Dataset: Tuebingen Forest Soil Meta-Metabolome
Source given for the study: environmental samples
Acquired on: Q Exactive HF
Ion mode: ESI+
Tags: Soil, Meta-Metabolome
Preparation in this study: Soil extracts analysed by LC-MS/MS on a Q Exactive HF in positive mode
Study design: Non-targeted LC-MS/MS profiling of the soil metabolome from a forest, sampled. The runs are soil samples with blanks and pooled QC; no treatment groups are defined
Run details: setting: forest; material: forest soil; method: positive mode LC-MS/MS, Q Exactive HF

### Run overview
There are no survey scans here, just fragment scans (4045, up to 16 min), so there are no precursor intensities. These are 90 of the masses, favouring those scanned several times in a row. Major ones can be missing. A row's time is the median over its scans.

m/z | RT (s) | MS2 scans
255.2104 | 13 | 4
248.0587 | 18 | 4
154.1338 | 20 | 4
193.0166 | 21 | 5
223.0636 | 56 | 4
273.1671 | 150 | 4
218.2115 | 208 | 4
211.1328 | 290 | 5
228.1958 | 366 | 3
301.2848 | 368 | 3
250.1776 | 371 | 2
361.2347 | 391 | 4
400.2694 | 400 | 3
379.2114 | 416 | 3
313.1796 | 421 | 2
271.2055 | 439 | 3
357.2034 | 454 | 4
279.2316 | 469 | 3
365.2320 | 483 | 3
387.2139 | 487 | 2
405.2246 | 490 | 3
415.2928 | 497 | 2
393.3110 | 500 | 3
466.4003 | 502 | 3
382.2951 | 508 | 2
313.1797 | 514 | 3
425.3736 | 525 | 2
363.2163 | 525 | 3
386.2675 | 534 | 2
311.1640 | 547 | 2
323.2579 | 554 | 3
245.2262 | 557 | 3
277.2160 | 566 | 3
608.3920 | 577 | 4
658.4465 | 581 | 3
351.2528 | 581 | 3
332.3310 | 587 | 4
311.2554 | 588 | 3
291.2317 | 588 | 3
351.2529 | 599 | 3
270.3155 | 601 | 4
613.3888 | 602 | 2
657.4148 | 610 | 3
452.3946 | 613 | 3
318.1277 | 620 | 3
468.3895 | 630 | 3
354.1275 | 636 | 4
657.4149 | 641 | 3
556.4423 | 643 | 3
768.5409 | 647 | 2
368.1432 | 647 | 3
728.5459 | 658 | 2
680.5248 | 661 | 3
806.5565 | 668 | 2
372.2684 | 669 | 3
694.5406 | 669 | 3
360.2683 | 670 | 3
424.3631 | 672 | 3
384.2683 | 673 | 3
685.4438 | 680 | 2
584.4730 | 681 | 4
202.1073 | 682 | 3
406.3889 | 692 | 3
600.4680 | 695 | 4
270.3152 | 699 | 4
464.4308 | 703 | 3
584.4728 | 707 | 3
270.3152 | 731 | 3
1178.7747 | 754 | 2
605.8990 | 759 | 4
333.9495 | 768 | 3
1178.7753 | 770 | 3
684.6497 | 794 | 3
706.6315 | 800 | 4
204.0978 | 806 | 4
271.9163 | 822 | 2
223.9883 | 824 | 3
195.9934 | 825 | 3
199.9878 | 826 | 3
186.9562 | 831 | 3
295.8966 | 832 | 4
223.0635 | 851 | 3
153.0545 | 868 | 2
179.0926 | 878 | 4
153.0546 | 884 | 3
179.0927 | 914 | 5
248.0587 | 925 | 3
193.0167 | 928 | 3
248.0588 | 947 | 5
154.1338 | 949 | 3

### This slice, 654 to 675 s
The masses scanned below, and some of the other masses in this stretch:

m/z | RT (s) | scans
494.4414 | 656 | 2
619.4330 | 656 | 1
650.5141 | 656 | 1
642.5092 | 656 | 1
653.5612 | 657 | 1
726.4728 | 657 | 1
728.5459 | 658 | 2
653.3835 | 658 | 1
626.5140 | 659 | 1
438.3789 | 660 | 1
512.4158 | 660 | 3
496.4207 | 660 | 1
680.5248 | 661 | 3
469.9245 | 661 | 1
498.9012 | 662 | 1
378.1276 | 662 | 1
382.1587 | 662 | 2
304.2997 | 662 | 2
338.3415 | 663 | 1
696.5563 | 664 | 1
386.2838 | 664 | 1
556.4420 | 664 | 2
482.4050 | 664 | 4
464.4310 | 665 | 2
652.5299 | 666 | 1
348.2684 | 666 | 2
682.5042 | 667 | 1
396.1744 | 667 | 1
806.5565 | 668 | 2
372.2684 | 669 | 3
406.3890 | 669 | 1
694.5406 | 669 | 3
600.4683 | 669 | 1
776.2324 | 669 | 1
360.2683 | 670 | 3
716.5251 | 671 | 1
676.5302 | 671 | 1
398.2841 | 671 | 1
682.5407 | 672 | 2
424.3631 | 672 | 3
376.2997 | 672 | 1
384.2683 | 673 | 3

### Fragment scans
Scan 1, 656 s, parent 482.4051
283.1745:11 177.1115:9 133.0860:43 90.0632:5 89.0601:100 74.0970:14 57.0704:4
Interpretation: C25H56NO7+; most likely C25H52O7 as [M+NH4]+. No structure assigned. (p = 0.93). Likely class: Organooxygen compounds.
Candidates for C25H52O7 [M+NH4]+, with the chance of each: CCCCCCCCCCCCCOCCOCCOCCOCCOCCOCCO 0.21; CCCCCCCCCCCC(C)OCCOCCOCCOCCOCCOCCO (in silico) 0.12; CC(C)CCCCCCCCCCOCCOCCOCCOCCOCCOCCO 0.03; not listed 0.64
Annotated peaks: 57.0704 C4H9+

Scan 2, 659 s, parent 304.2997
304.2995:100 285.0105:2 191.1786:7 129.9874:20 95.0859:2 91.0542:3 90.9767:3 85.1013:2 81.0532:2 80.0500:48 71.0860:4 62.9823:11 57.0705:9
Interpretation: Cetylpyridinium, CCCCCCCCCCCCCCCC[n+]1ccccc1 or a close isomer (C21H38N, [M]+). (p = 0.91). Likely class: Pyridines and derivatives.
Annotated peaks: 304.2995 C21H38N+ (precursor); 95.0859 C7H11+; 91.0542 C7H7+; 85.1013 C6H13+; 80.0500 C5H6N+; 71.0860 C5H11+; 57.0705 C4H9+

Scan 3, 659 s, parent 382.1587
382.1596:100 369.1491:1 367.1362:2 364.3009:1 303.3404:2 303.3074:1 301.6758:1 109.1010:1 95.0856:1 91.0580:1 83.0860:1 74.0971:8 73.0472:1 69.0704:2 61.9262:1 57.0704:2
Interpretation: Fragments with one fitting formula: 109.1010 C8H13+, 95.0856 C7H11+, 83.0860 C6H11+, 69.0704 C5H9+.

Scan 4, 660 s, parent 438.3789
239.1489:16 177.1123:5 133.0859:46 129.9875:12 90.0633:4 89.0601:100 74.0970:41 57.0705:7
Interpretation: The ion is C23H52NO6+. (p = 0.97). Likely class: Organooxygen compounds.
Annotated peaks: 239.1489 C10H23O6+ (C13H29N lost); 57.0705 C4H9+

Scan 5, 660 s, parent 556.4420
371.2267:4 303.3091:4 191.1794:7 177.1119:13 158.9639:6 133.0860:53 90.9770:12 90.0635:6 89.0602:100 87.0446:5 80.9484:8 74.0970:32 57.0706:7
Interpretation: The ion is C28H62NO9+. (p = 1.00). Likely class: Organooxygen compounds.
Annotated peaks: 191.1794 C14H23+; 177.1119 C8H17O4+; 89.0602 C4H9O2+; 87.0446 C4H7O2+; 57.0706 C4H9+

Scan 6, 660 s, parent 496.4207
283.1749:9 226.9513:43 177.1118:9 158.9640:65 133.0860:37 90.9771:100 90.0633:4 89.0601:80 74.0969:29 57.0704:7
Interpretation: Best ion formula, uncertain: C26H58NO7+. Much of the strong signal is not assigned to this ion.

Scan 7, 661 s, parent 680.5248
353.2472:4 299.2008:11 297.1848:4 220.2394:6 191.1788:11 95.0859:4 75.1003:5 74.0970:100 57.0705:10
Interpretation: Best ion formula, uncertain: C43H70NO5+. (p = 0.53).
Annotated peaks: 353.2472 C24H33O2+; 299.2008 C20H27O2+; 297.1848 C20H25O2+; 191.1788 C14H23+; 95.0859 C7H11+; 57.0705 C4H9+

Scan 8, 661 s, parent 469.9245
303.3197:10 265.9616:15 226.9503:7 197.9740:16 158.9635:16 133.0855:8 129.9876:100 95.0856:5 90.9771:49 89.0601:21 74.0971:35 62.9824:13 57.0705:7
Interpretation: Likely inorganic or metal-containing ion. (p = 0.80)

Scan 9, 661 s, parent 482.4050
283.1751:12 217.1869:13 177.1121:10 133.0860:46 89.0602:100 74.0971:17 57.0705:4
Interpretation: C25H56NO7+; most likely C25H52O7 as [M+NH4]+. No structure assigned. (p = 0.92). Likely class: Organooxygen compounds.
Candidates for C25H52O7 [M+NH4]+, with the chance of each: CCCCCCCCCCCCCOCCOCCOCCOCCOCCOCCO 0.21; CCCCCCCCCCCC(C)OCCOCCOCCOCCOCCOCCO (in silico) 0.12; CC(C)CCCCCCCCCCOCCOCCOCCOCCOCCOCCO 0.03; not listed 0.64
Annotated peaks: 283.1751 C12H27O7+ (C13H29N lost); 57.0705 C4H9+

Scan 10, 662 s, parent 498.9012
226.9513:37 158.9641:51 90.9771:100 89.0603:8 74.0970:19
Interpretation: Likely salt cluster ion. (p = 0.96)

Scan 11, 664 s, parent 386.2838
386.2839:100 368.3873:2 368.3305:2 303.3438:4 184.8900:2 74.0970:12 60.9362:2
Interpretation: Fragments with one fitting formula: 74.0970 C4H12N+. Candidate ion formulas, none certain: C28H36N+, score 0.21.

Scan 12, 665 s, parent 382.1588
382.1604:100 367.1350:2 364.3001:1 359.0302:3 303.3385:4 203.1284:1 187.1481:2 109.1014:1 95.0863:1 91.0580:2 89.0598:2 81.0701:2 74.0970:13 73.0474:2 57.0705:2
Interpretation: Fragments with one fitting formula: 109.1014 C8H13+, 89.0598 C4H9O2+, 81.0701 C6H9+, 74.0970 C4H12N+. Candidate ion formulas, none certain: C21H24N3O2S+, score 0.15.

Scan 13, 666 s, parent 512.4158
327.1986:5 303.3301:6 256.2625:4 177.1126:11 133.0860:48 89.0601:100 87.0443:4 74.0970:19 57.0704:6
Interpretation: [M+NH4]+ of C26H54O8; a weak lead is Dodecylheptaglycol, CCCCCCCCCCCCOCCOCCOCCOCCOCCOCCOCCO or something close to it. (p = 0.58). Likely class: Organooxygen compounds.
Annotated peaks: 177.1126 C8H17O4+; 89.0601 C4H9O2+; 87.0443 C4H7O2+; 57.0704 C4H9+

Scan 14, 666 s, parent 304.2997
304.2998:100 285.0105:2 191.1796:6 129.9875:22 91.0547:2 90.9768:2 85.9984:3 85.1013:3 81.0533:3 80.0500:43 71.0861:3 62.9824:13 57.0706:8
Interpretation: Cetylpyridinium, CCCCCCCCCCCCCCCC[n+]1ccccc1 or a close isomer (C21H38N, [M]+). (p = 0.92). Likely class: Pyridines and derivatives.
Annotated peaks: 304.2998 C21H38N+ (precursor); 191.1796 C14H23+ (C7H15N lost); 91.0547 C7H7+; 85.1013 C6H13+; 80.0500 C5H6N+; 71.0861 C5H11+; 57.0706 C4H9+

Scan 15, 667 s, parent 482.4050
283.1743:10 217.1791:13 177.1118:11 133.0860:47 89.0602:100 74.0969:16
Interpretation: C25H56NO7+; most likely C25H52O7 as [M+NH4]+. No structure assigned. (p = 0.92). Likely class: Organooxygen compounds.
Candidates for C25H52O7 [M+NH4]+, with the chance of each: CCCCCCCCCCCCCOCCOCCOCCOCCOCCOCCO 0.21; CCCCCCCCCCCC(C)OCCOCCOCCOCCOCCOCCO (in silico) 0.12; CC(C)CCCCCCCCCCOCCOCCOCCOCCOCCOCCO 0.03; not listed 0.64

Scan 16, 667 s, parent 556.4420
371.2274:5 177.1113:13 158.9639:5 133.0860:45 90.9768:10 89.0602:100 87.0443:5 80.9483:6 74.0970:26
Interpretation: The ion is C28H62NO9+. (p = 1.00). Likely class: Organooxygen compounds.
Annotated peaks: 371.2274 C16H35O9+ (C12H27N lost); 89.0602 C4H9O2+; 87.0443 C4H7O2+

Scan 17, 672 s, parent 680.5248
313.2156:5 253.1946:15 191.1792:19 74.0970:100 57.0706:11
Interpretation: Best ion formula, uncertain: C43H70NO5+. (p = 0.53).
Annotated peaks: 253.1946 C19H25+; 191.1792 C14H23+; 57.0706 C4H9+

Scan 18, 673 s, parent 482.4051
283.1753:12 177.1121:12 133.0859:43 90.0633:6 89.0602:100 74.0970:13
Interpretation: C25H56NO7+; most likely C25H52O7 as [M+NH4]+. No structure assigned. (p = 0.93). Likely class: Organooxygen compounds.
Candidates for C25H52O7 [M+NH4]+, with the chance of each: CCCCCCCCCCCCCOCCOCCOCCOCCOCCOCCO 0.21; CCCCCCCCCCCC(C)OCCOCCOCCOCCOCCOCCO (in silico) 0.12; CC(C)CCCCCCCCCCOCCOCCOCCOCCOCCOCCO 0.03; not listed 0.64
Annotated peaks: 283.1753 C12H27O7+ (C13H29N lost)

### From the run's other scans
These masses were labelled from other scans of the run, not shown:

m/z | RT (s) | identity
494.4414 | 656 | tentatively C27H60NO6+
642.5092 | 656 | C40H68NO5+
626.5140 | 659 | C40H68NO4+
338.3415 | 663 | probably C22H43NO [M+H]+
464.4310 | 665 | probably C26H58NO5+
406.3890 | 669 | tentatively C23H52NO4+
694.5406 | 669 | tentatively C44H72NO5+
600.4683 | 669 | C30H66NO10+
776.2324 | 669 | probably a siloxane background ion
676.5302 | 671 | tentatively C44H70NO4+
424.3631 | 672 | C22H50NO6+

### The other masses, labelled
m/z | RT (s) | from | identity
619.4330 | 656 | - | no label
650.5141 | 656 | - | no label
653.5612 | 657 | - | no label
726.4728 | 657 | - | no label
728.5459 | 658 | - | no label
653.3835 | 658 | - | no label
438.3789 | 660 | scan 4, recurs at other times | C23H52NO6+ (perhaps background, or a peak's tail)
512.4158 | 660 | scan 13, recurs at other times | tentatively Dodecylheptaglycol or an isomer, C26H54O8 [M+NH4]+, usually a lab contaminant (perhaps background, or a peak's tail)
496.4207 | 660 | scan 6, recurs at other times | tentatively C26H58NO7+ (the spectrum may be mixed) (perhaps background, or a peak's tail)
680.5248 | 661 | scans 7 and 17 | tentatively C43H70NO5+
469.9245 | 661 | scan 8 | probably an inorganic or metal-containing ion
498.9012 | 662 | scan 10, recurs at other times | probably a salt cluster ion (perhaps background, or a peak's tail)
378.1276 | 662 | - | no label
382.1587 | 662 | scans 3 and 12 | no label
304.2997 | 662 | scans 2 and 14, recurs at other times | Cetylpyridinium or an isomer, C21H38N [M]+, usually a lab contaminant (perhaps background, or a peak's tail)
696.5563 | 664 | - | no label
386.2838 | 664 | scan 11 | no label
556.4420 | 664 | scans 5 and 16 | C28H62NO9+
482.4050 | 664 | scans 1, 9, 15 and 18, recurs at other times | probably C25H52O7 [M+NH4]+ (perhaps background, or a peak's tail)
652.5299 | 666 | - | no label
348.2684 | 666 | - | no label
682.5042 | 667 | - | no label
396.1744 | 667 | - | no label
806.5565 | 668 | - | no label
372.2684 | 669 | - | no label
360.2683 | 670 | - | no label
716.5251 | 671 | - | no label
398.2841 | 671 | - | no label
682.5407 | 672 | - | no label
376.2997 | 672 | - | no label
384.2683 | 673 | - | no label